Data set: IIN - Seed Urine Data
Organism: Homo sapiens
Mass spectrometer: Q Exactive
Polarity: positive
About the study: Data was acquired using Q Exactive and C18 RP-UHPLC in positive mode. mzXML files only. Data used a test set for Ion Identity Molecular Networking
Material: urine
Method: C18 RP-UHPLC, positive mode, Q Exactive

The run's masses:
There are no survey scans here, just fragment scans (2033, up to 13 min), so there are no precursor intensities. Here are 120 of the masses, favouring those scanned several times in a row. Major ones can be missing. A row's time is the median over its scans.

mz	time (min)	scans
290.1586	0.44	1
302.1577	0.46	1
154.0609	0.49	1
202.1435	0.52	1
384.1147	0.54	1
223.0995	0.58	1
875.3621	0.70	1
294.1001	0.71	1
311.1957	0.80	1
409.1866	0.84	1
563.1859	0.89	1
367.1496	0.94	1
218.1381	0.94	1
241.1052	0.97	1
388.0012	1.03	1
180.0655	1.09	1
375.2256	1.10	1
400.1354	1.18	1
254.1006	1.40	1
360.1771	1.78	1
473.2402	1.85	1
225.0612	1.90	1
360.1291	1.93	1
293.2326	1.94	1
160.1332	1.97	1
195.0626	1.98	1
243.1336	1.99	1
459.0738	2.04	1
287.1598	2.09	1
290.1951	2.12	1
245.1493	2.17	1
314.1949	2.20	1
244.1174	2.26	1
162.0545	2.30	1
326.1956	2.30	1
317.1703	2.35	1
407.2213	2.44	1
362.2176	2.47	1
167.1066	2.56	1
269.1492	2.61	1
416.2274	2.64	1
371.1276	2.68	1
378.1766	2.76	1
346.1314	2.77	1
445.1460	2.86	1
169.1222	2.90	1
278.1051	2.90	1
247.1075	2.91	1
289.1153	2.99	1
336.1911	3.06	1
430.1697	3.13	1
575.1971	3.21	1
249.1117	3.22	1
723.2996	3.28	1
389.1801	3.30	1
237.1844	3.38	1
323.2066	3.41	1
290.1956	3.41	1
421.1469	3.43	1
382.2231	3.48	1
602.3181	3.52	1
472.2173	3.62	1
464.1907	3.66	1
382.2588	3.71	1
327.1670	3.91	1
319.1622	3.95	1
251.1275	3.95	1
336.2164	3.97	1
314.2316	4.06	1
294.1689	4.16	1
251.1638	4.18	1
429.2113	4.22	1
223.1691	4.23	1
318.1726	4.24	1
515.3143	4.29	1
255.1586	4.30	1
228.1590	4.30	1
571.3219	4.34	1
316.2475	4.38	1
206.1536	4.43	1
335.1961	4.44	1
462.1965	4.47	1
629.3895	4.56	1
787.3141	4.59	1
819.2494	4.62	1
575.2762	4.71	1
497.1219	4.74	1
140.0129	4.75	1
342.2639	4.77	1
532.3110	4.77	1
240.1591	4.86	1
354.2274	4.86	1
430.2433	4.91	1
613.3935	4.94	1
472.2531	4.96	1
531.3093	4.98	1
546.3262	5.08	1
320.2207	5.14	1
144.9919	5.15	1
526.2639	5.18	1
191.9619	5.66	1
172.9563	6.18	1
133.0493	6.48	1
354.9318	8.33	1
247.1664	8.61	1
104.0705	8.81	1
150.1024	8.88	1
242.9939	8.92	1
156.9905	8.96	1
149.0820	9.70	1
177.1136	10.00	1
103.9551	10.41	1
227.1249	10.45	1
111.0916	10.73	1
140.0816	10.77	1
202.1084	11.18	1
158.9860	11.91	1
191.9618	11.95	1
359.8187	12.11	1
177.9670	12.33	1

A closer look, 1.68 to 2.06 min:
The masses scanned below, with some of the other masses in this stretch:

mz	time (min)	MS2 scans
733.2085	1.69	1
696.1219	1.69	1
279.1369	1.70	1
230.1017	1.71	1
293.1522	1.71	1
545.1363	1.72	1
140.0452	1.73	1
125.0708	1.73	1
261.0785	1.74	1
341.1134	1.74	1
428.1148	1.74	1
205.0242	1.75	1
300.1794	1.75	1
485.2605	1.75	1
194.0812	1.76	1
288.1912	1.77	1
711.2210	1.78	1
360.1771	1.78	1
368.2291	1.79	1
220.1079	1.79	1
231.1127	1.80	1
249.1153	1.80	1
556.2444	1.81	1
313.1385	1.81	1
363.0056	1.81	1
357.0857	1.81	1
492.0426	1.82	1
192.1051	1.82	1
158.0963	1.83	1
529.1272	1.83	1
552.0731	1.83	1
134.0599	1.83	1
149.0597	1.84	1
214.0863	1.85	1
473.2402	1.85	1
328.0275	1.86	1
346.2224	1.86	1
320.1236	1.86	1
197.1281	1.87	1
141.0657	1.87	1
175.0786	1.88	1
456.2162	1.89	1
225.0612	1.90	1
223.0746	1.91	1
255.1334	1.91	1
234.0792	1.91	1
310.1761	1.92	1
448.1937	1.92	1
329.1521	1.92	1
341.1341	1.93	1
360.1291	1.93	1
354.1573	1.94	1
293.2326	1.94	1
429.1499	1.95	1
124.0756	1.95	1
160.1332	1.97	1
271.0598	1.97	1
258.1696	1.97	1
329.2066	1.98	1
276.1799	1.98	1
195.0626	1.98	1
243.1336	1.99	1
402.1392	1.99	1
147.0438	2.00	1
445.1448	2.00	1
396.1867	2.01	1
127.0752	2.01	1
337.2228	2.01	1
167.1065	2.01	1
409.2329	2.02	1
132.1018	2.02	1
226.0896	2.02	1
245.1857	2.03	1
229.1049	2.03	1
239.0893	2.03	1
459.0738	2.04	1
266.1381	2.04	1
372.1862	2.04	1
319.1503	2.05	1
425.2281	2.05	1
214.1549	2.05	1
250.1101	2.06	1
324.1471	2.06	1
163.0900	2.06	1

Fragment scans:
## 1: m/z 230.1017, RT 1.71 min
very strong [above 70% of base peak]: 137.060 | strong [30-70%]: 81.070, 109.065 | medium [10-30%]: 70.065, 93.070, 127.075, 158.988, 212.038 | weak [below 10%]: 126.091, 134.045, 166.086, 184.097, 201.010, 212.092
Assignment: A weak lead: FA 8:2;O2 amide of glycine, C10H15NO5, [M+H]+. Confidence 0.71.
Peak formulas, by exact mass: 212.092 C10H14NO4+ (H2O lost); 184.097 C9H14NO3+ (CH2O2 lost); 166.086 C9H12NO2+ (CH2O2 + H2O lost); 137.060 C8H9O2+ (C2H7NO3 lost); 134.045 C4H8NO4+ (C6H8O lost); 127.075 C7H11O2+ (C3H5NO3 lost); 126.091 C7H12NO+ (C3H4O4 lost); 109.065 C7H9O+ (C3H7NO4 lost); 93.070 C7H9+ (C3H7NO5 lost); 81.070 C6H9+ (C4H7NO5 lost); 70.065 C4H8N+ (C6H8O5 lost)

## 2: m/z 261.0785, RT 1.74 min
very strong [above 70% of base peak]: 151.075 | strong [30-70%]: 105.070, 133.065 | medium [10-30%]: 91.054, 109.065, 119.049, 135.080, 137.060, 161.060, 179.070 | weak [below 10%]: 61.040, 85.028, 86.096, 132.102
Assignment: Fragments with one fitting formula: 135.080 C9H11O+, 109.065 C7H9O+, 105.070 C8H9+, 91.054 C7H7+, 85.028 C4H5O2+. Often a marker: 91.054 (benzyl or tropylium); isomers are possible. Tentative formulas, best first: C11H17O5S+, score 0.25. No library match.

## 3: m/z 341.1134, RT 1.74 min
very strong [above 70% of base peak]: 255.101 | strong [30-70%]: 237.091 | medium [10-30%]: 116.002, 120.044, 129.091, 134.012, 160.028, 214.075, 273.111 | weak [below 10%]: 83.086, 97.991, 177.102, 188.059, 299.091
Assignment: Reads as metal adduct ion. Confidence 0.54.

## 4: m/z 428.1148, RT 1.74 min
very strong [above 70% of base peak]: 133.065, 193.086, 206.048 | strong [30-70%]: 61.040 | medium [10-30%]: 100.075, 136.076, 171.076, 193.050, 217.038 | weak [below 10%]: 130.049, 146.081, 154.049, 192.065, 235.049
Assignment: Fragments with one fitting formula: 171.076 C7H11N2O3+, 146.081 C6H12NO3+, 136.076 C8H10NO+, 130.049 C5H8NO3+. Often a marker: 136.076 (tyrosine immonium); isomers are possible. No formula scored well. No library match.

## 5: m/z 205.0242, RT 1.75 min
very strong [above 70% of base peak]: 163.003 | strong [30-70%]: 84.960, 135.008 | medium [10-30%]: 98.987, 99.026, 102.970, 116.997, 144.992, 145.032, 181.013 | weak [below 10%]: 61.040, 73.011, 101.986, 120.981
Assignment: Likely calcium adduct ion: CaC3H9N4O4+. Confidence 0.82.

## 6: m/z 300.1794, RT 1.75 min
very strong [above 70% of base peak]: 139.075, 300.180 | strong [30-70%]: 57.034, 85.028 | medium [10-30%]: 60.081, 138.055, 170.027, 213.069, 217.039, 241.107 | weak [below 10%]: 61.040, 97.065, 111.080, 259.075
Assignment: Level 3: CAR 8:2;O | C15H25NO5 | [M+H]+. The places of the oxygens and of any double bond are not determined.
Peak formulas, by exact mass: 300.180 precursor; 241.107 C12H17O5+ (C3H9N lost); 139.075 C8H11O2+ (C7H15NO3 lost); 138.055 C7H8NO2+ (C8H18O3 lost); 111.080 C7H11O+ (C8H15NO4 lost); 97.065 C6H9O+; 85.028 C4H5O2+; 60.081 C3H10N+; 57.034 C3H5O+

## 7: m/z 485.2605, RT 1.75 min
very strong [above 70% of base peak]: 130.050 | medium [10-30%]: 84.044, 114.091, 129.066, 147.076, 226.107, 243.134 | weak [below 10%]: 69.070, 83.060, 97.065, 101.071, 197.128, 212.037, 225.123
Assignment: Tentative composition C22H37N4O8+. Confidence 0.83.
Peak formulas, by exact mass: 243.134 C11H19N2O4+; 226.107 C11H16NO4+; 225.123 C11H17N2O3+; 147.076 C5H11N2O3+; 130.050 C5H8NO3+; 129.066 C5H9N2O2+; 114.091 C6H12NO+; 101.071 C4H9N2O+; 97.065 C6H9O+; 84.044 C4H6NO+; 83.060 C4H7N2+; 69.070 C5H9+

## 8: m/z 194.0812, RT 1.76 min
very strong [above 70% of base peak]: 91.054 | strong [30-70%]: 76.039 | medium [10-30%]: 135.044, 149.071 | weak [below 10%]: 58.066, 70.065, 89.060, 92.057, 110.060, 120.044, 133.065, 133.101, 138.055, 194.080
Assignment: Appears at about the same time as scan 1, and together they fit one molecule, C10H15NO5, as [M+H]+ there and [M+H-2H2O]+ here. The ion is then C10H12NO3+.
Structure candidates for C10H11NO3 [M+H]+, most likely first: Phenylacetylglycine, O=C(O)CNC(=O)Cc1ccccc1: 49%; other: 51%
Peak formulas, by exact mass: 194.080 precursor; 138.055 C7H8NO2+ (C3H4O lost); 135.044 C8H7O2+ (C2H5NO lost); 133.065 C9H9O+ (CH3NO2 lost); 120.044 C7H6NO+ (C3H6O2 lost); 110.060 C6H8NO+ (C4H4O2 lost); 91.054 C7H7+ (C3H5NO3 lost); 89.060 C4H9O2+ (C6H3NO lost); 76.039 C2H6NO2+ (C8H6O lost); 70.065 C4H8N+ (C6H4O3 lost); 58.066 C3H8N+ (C7H4O3 lost)

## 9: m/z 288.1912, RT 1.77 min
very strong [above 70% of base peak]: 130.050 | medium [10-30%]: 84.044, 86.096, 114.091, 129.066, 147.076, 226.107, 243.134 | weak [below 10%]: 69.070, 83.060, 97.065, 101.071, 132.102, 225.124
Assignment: Probably FA 8:1 amide of glutamine, C13H22N2O4, as [M+NH4]+. Confidence 0.80.
Peak formulas, by exact mass: 243.134 C11H19N2O4+ (C2H7N lost); 225.124 C11H17N2O3+; 147.076 C5H11N2O3+ (C8H15NO lost); 130.050 C5H8NO3+ (C8H18N2O lost); 129.066 C5H9N2O2+ (C8H17NO2 lost); 114.091 C6H12NO+ (C7H14N2O3 lost); 101.071 C4H9N2O+ (C9H17NO3 lost); 97.065 C6H9O+ (C7H17N3O3 lost); 86.096 C5H12N+; 84.044 C4H6NO+; 83.060 C4H7N2+; 69.070 C5H9+

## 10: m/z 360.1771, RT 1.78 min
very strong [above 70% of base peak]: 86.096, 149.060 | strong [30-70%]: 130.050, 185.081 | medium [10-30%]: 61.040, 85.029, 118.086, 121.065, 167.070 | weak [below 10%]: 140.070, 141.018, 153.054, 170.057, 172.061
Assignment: C15H26N3O7+; most likely C15H25N3O7 as [M+H]+. No structure assigned. Confidence 0.90.
Structure candidates for C15H25N3O7 [M+H]+, most likely first: CC(=O)NC(CCC(=O)NC(CC(C)C)C(=O)NCC(=O)O)C(=O)O (in silico): 12%; other: 88%
Peak formulas, by exact mass: 185.081 C9H13O4+ (C6H13N3O3 lost); 172.061 C7H10NO4+ (C8H16N2O3 lost); 167.070 C9H11O3+ (C6H15N3O4 lost); 153.054 C8H9O3+; 149.060 C9H9O2+; 141.018 C6H5O4+; 140.070 C7H10NO2+; 130.050 C5H8NO3+; 121.065 C8H9O+; 118.086 C5H12NO2+; 86.096 C5H12N+; 85.029 C4H5O2+

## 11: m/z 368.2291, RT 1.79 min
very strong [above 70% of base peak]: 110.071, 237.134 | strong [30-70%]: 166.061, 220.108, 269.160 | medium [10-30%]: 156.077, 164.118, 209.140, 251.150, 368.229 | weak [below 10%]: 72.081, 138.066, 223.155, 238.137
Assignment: [M+H]+ of C17H29N5O4; a weak lead is CC(C)CC(NC(=O)C(Cc1cnc[nH]1)NC(=O)C(N)C(C)C)C(=O)O or something close to it. Confidence 0.52.
Structure candidates for C17H29N5O4 [M+H]+, most likely first: CCC(C)C(NC(=O)C(Cc1cnc[nH]1)NC(=O)C(N)C(C)C)C(=O)O: 12%; CC(C)CC(NC(=O)C(Cc1cnc[nH]1)NC(=O)C(N)C(C)C)C(=O)O: 12%; other: 76%
Peak formulas, by exact mass: 368.229 precursor; 269.160 C12H21N4O3+ (C5H9NO lost); 251.150 C12H19N4O2+ (C5H11NO2 lost); 237.134 C11H17N4O2+ (C6H13NO2 lost); 223.155 C11H19N4O+ (C6H11NO3 lost); 220.108 C11H14N3O2+ (C6H16N2O2 lost); 209.140 C10H17N4O+ (C7H13NO3 lost); 166.061 C7H8N3O2+; 164.118 C9H14N3+; 156.077 C6H10N3O2+; 138.066 C6H8N3O+; 110.071 C5H8N3+; 72.081 C4H10N+

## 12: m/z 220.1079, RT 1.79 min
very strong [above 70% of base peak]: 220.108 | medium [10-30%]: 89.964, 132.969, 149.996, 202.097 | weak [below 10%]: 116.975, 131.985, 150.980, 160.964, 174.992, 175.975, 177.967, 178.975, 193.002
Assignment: Tentative composition C11H14N3O2+. This spectrum alone may not be enough to confirm it.

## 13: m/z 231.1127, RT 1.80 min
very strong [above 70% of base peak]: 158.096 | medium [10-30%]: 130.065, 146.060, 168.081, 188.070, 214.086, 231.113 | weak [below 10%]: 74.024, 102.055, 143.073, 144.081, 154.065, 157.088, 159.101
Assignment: Putatively Tetrahydroharman-3-carboxylic acid (C13H14N2O2, [M+H]+): CC1NC(C(=O)O)Cc2c1[nH]c1ccccc21.
Peak formulas, by exact mass: 231.113 precursor; 214.086 C13H12NO2+ (NH3 lost); 188.070 C11H10NO2+ (C2H5N lost); 168.081 C12H10N+ (CH5NO2 lost); 158.096 C11H12N+ (C2H3NO2 lost); 154.065 C11H8N+ (C2H7NO2 lost); 146.060 C9H8NO+ (C4H7NO lost); 144.081 C10H10N+ (C3H5NO2 lost); 130.065 C9H8N+ indolylmethyl (quinolinium); 102.055 C4H8NO2+ (C9H7N lost); 74.024 C2H4NO2+ (C11H11N lost)

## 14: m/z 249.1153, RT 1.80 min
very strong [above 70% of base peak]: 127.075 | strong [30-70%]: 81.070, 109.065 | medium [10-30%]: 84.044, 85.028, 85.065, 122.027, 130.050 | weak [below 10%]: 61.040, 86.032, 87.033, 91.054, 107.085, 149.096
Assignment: Fragments with one fitting formula: 127.075 C7H11O2+, 107.085 C8H11+, 91.054 C7H7+, 85.065 C5H9O+, 85.028 C4H5O2+, 81.070 C6H9+. No formula scored well. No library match.

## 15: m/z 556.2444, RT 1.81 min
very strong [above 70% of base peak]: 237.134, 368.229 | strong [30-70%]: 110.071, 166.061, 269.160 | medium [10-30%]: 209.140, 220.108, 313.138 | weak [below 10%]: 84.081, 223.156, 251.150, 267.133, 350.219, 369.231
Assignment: Fragments with one fitting formula: 110.071 C5H8N3+, 84.081 C5H10N+. Often a marker: 110.071 (histidine immonium); isomers are possible. No formula scored well. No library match.

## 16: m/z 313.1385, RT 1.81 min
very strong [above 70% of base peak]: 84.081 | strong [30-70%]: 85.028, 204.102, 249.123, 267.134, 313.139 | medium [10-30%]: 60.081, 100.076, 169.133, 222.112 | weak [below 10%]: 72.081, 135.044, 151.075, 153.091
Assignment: Tentative composition C14H21N2O6+. A better scan would help confirm this. Confidence 0.75.
Peak formulas, by exact mass: 313.139 precursor; 267.134 C13H19N2O4+ (CH2O2 lost); 249.123 C13H17N2O3+ (CH2O2 + H2O lost); 222.112 C12H16NO3+ (C2H5NO3 lost); 204.102 C12H14NO2+ (C2H7NO4 lost); 169.133 C9H17N2O+ (C5H4O5 lost); 153.091 C9H13O2+ (C5H8N2O4 lost); 151.075 C9H11O2+ (C5H10N2O4 lost); 135.044 C8H7O2+ (C6H14N2O4 lost); 100.076 C5H10NO+; 85.028 C4H5O2+; 84.081 C5H10N+; 72.081 C4H10N+; 60.081 C3H10N+

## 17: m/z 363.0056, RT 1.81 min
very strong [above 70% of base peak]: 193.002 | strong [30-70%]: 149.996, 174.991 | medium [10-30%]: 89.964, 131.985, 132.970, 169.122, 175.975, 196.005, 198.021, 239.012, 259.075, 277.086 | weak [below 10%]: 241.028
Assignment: No formula scored well. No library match.

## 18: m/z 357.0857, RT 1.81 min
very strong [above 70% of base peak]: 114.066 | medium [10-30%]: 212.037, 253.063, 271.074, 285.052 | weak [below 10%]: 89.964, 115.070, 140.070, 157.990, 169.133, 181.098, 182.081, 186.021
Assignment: Fragments with one fitting formula: 114.066 C4H8N3O+. Tentative formulas, best first: C13H17N4O6S+, score 0.44. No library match.

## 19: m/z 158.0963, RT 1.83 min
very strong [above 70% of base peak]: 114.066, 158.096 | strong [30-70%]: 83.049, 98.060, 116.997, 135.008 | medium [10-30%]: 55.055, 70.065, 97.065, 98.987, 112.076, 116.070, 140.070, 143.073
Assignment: Tentative composition C11H12N+. May be an in-source fragment. Much of the strong signal is not assigned to this ion.

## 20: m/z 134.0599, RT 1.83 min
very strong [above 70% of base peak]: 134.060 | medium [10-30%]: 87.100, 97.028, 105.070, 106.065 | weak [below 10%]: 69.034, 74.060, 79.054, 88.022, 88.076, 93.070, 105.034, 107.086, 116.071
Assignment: C8H8NO+; most likely C8H7NO as [M+H]+. No structure assigned.

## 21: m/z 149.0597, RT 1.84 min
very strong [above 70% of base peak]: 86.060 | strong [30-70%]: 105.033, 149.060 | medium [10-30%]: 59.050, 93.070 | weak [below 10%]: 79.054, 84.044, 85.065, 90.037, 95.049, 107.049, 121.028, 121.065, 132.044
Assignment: Composition C9H9O2+; not identified further.

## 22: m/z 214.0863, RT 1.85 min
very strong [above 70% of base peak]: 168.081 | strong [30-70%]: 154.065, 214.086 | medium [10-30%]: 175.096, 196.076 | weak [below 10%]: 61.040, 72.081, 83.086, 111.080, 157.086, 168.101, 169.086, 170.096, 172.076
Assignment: Elutes with scan 13, and together they fit one molecule, C13H14N2O2, as [M+H]+ there and [M+H-NH3]+ here. So this ion is probably C13H12NO2+.
Peak formulas, by exact mass: 214.086 precursor; 196.076 C13H10NO+ (H2O lost); 172.076 C11H10NO+ (C2H2O lost); 170.096 C12H12N+ (CO2 lost); 168.081 C12H10N+ (CH2O2 lost); 154.065 C11H8N+ (C2H4O2 lost)

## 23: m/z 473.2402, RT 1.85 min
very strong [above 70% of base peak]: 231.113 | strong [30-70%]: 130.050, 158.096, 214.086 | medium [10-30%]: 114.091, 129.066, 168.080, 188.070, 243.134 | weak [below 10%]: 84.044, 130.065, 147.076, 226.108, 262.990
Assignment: Tentative composition C24H33N4O6+. Confidence 0.69.
Peak formulas, by exact mass: 243.134 C11H19N2O4+; 231.113 C13H15N2O2+; 226.108 C11H16NO4+; 214.086 C13H12NO2+; 188.070 C11H10NO2+; 168.080 C12H10N+; 158.096 C11H12N+; 147.076 C5H11N2O3+; 130.065 C9H8N+; 130.050 C5H8NO3+; 129.066 C5H9N2O2+; 114.091 C6H12NO+; 84.044 C4H6NO+

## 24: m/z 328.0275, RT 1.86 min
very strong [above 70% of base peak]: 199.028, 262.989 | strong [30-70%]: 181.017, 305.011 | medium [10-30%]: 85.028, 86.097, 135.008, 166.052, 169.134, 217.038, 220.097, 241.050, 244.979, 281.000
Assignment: Reads as metal adduct ion. Confidence 0.59.

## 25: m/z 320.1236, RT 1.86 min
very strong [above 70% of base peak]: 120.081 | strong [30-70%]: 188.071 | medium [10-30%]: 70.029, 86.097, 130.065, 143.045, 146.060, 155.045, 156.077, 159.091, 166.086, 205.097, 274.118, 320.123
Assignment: [M+H]+ of C15H17N3O5; a weak lead is aspartyltryptophan, NC(CC(=O)O)C(=O)NC(Cc1c[nH]c2ccccc12)C(=O)O or something close to it. Confidence 0.51.
Structure candidates for C15H17N3O5 [M+H]+, most likely first: aspartyltryptophan, NC(CC(=O)O)C(=O)NC(Cc1c[nH]c2ccccc12)C(=O)O: 12%; other: 88%
Peak formulas, by exact mass: 320.123 precursor; 274.118 C14H16N3O3+ (CH2O2 lost); 205.097 C11H13N2O2+ (C4H5NO3 lost); 188.071 C11H10NO2+ (C4H8N2O3 lost); 166.086 C9H12NO2+ (C6H6N2O3 lost); 159.091 C10H11N2+ (C5H7NO5 lost); 156.077 C6H10N3O2+ (C9H8O3 lost); 155.045 C6H7N2O3+ (C9H11NO2 lost); 146.060 C9H8NO+ (C6H10N2O4 lost); 143.045 C5H7N2O3+ (C10H11NO2 lost); 130.065 C9H8N+ (C6H10N2O5 lost); 120.081 C8H10N+; 86.097 C5H12N+; 70.029 C3H4NO+

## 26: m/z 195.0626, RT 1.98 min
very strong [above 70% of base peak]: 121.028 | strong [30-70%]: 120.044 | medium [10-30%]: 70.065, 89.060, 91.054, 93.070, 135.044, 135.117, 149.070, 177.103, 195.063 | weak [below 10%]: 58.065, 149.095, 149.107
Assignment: Fragments with one fitting formula: 93.070 C7H9+, 89.060 C4H9O2+, 58.065 C3H8N+. Often a marker: 89.060 (polyethylene glycol unit); isomers are possible. No formula scored well. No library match.

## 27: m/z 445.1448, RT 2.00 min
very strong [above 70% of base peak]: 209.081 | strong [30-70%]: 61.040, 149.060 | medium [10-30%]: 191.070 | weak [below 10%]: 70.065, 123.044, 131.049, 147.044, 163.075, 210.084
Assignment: Tentative formulas, best first: C18H25N2O11+, score 0.80. Top candidate: [M+H]+ of C18H24N2O11. Under C18H25N2O11+: peaks explained: 209.081 C11H13O4+, 191.070 C11H11O3+, 149.060 C9H9O2+, 147.044 C9H7O2+, 131.049 C9H7O+, 123.044 C7H7O2+. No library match.

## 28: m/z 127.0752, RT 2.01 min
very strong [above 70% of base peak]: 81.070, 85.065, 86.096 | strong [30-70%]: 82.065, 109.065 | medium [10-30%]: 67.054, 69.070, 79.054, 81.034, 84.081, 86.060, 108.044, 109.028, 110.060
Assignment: Precursor loses H2O to 109.065, C2H2O to 85.065, CH2O2 to 81.070, C2H6O to 81.034. Fragments with one fitting formula: 109.065 C7H9O+, 86.060 C4H8NO+, 85.065 C5H9O+, 82.065 C5H8N+, 81.070 C6H9+, 81.034 C5H5O+, 79.054 C6H7+, 69.070 C5H9+, 67.054 C5H7+. No formula scored well. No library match.

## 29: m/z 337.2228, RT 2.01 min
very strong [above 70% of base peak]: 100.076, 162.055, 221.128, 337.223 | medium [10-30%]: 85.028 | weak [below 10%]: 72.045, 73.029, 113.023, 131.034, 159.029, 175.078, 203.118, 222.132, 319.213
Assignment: Tentative composition C17H29N4O3+. Confidence 0.83.
Peak formulas, by exact mass: 337.223 precursor; 319.213 C17H27N4O2+ (H2O lost); 221.128 C12H17N2O2+ (C5H12N2O lost); 203.118 C12H15N2O+ (C5H14N2O2 lost); 162.055 C9H8NO2+ (C8H21N3O lost); 113.023 C5H5O3+; 100.076 C5H10NO+; 85.028 C4H5O2+; 73.029 C3H5O2+

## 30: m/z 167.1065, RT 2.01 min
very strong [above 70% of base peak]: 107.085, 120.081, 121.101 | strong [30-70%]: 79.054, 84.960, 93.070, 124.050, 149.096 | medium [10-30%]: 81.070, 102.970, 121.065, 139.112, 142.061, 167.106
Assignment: Precursor loses H2O to 149.096, CH2O2 to 121.101, C2H6O to 121.065, C2H4O2 to 107.085. Fragments with one fitting formula: 149.096 C10H13O+, 139.112 C9H15O+, 124.050 C5H6N3O+, 121.101 C9H13+, 121.065 C8H9O+, 120.081 C8H10N+, 107.085 C8H11+, 93.070 C7H9+, 81.070 C6H9+, 79.054 C6H7+. Often a marker: 120.081 (phenylalanine immonium); isomers are possible. No formula scored well. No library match.

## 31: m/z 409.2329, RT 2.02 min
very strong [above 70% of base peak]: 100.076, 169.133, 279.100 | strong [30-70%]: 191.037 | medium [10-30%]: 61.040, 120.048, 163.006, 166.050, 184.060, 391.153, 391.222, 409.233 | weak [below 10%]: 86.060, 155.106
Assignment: Precursor loses H2O to 391.222. Fragments with one fitting formula: 169.133 C9H17N2O+, 155.106 C9H15O2+, 100.076 C5H10NO+, 86.060 C4H8NO+. No formula scored well. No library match.

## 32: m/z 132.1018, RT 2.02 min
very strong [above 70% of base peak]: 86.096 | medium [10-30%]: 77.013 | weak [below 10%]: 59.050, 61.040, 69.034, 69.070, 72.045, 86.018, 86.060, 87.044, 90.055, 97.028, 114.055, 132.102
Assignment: [M+H]+ of C6H13NO2; a weak lead is Leucine, CC(C)CC(N)C(=O)O or something close to it. Confidence 0.50.
Peak formulas, by exact mass: 132.102 precursor; 90.055 C3H8NO2+ (C3H6 lost); 87.044 C4H7O2+ (C2H7N lost); 86.096 C5H12N+ (CH2O2 lost); 86.060 C4H8NO+ (C2H6O lost); 72.045 C3H6NO+ (C3H8O lost); 69.070 C5H9+ (CH5NO2 lost); 69.034 C4H5O+

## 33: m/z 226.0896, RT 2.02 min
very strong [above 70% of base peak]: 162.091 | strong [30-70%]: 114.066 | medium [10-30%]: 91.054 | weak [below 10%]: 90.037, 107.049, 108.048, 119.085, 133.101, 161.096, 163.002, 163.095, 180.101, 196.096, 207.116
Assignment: Tentative composition C11H16NO2S+. Confidence 0.51.
Peak formulas, by exact mass: 180.101 C10H14NO2+ (CH2S lost); 162.091 C10H12NO+ (CH4OS lost); 161.096 C11H13O+ (H3NOS lost); 119.085 C9H11+ (C2H5NO2S lost); 108.048 C3H10NOS+ (C8H6O lost); 107.049 C7H7O+ (C4H9NOS lost); 91.054 C7H7+ (C4H9NO2S lost); 90.037 C3H8NS+ (C8H8O2 lost)

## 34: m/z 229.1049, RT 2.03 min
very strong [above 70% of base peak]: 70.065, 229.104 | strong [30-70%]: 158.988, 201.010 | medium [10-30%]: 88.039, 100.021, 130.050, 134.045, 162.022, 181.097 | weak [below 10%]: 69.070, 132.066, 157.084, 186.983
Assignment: Fragments with one fitting formula: 70.065 C4H8N+, 69.070 C5H9+. Often a marker: 70.065 (proline immonium); isomers are possible. No formula scored well. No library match.

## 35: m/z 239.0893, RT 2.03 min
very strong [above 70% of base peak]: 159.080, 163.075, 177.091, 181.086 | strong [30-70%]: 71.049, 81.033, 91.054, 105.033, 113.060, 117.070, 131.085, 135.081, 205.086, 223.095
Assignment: Fragments with one fitting formula: 131.085 C10H11+, 113.060 C6H9O2+, 81.033 C5H5O+, 71.049 C4H7O+. No formula scored well. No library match.

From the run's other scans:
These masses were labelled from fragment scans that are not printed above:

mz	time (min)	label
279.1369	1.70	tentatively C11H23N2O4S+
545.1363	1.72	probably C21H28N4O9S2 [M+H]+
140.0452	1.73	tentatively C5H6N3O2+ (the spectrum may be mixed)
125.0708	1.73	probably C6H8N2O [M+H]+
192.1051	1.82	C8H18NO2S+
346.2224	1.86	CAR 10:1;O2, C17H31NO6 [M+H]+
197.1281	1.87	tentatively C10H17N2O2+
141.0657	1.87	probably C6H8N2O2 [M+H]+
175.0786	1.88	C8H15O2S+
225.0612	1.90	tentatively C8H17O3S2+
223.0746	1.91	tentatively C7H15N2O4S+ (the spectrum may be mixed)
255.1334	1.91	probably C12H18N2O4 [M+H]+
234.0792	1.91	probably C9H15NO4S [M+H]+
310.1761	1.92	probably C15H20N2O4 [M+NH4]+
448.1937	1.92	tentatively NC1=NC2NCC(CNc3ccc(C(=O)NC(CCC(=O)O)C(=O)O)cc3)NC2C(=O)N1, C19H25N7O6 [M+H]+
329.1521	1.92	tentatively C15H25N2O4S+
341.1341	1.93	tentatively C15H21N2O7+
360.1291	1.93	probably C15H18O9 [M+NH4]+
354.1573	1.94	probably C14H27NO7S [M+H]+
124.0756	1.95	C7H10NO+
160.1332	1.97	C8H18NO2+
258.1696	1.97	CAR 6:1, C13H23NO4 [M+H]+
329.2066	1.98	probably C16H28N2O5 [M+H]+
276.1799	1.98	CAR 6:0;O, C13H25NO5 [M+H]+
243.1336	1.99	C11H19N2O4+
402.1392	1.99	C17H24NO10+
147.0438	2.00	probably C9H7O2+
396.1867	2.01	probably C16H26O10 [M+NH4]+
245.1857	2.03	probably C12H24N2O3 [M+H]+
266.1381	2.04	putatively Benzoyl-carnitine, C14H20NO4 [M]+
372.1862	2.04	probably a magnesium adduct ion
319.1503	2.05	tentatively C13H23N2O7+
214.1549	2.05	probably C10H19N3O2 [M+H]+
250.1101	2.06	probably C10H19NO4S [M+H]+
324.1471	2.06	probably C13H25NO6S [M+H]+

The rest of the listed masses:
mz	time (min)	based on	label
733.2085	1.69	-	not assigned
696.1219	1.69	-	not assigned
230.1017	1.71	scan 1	tentatively FA 8:2;O2 amide of glycine, C10H15NO5 [M+H]+
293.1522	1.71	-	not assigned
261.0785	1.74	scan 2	not assigned
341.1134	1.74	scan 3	probably a metal adduct ion
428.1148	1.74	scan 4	not assigned
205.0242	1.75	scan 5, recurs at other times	probably a calcium adduct ion (perhaps background, or a peak's tail)
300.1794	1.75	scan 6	CAR 8:2;O, C15H25NO5 [M+H]+
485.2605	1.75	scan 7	tentatively C22H37N4O8+
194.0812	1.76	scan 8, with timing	probably [M+H-2H2O]+ of the molecule that gives 230.1017 (tentatively FA 8:2;O2 amide of glycine)
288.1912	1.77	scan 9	likely FA 8:1 amide of glutamine, C13H22N2O4 [M+NH4]+
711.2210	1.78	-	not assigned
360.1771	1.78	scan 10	probably C15H25N3O7 [M+H]+
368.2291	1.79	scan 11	tentatively CC(C)CC(NC(=O)C(Cc1cnc[nH]1)NC(=O)C(N)C(C)C)C(=O)O or an isomer, C17H29N5O4 [M+H]+
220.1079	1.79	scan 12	tentatively C11H14N3O2+
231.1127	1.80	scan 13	putatively Tetrahydroharman-3-carboxylic acid, C13H14N2O2 [M+H]+
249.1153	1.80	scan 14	not assigned
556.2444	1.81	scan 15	not assigned
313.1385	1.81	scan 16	tentatively C14H21N2O6+
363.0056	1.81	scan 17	not assigned
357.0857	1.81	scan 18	not assigned
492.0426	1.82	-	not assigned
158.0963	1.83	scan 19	tentatively C11H12N+ (the spectrum may be mixed)
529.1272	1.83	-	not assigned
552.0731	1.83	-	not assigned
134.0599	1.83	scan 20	probably C8H7NO [M+H]+
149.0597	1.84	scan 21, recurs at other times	probably C9H9O2+ (perhaps background, or a peak's tail)
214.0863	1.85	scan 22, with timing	probably [M+H-NH3]+ of the molecule that gives 231.1127 (putatively Tetrahydroharman-3-carboxylic acid)
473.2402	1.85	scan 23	tentatively C24H33N4O6+
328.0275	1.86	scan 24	probably a metal adduct ion
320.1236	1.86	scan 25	tentatively aspartyltryptophan or an isomer, C15H17N3O5 [M+H]+
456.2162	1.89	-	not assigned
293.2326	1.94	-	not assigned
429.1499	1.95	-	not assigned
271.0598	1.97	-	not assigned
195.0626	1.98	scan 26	not assigned
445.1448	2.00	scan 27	not assigned
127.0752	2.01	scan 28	not assigned
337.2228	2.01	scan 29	tentatively C17H29N4O3+
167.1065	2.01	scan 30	not assigned
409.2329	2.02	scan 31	not assigned
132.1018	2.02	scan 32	tentatively Leucine or an isomer, C6H13NO2 [M+H]+
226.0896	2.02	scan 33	tentatively C11H16NO2S+
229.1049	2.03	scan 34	not assigned
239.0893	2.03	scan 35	not assigned
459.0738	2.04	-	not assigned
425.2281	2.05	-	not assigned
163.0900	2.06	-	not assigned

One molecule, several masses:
- At 1.71 min, 2 masses probably come from one molecule, tentatively FA 8:2;O2 amide of glycine (C10H15NO5): 230.1017 [M+H]+ and 194.0812 [M+H-2H2O]+.
- At 1.80 min, 2 masses probably come from one molecule, putatively Tetrahydroharman-3-carboxylic acid (C13H14N2O2): 231.1127 [M+H]+ and 214.0863 [M+H-NH3]+.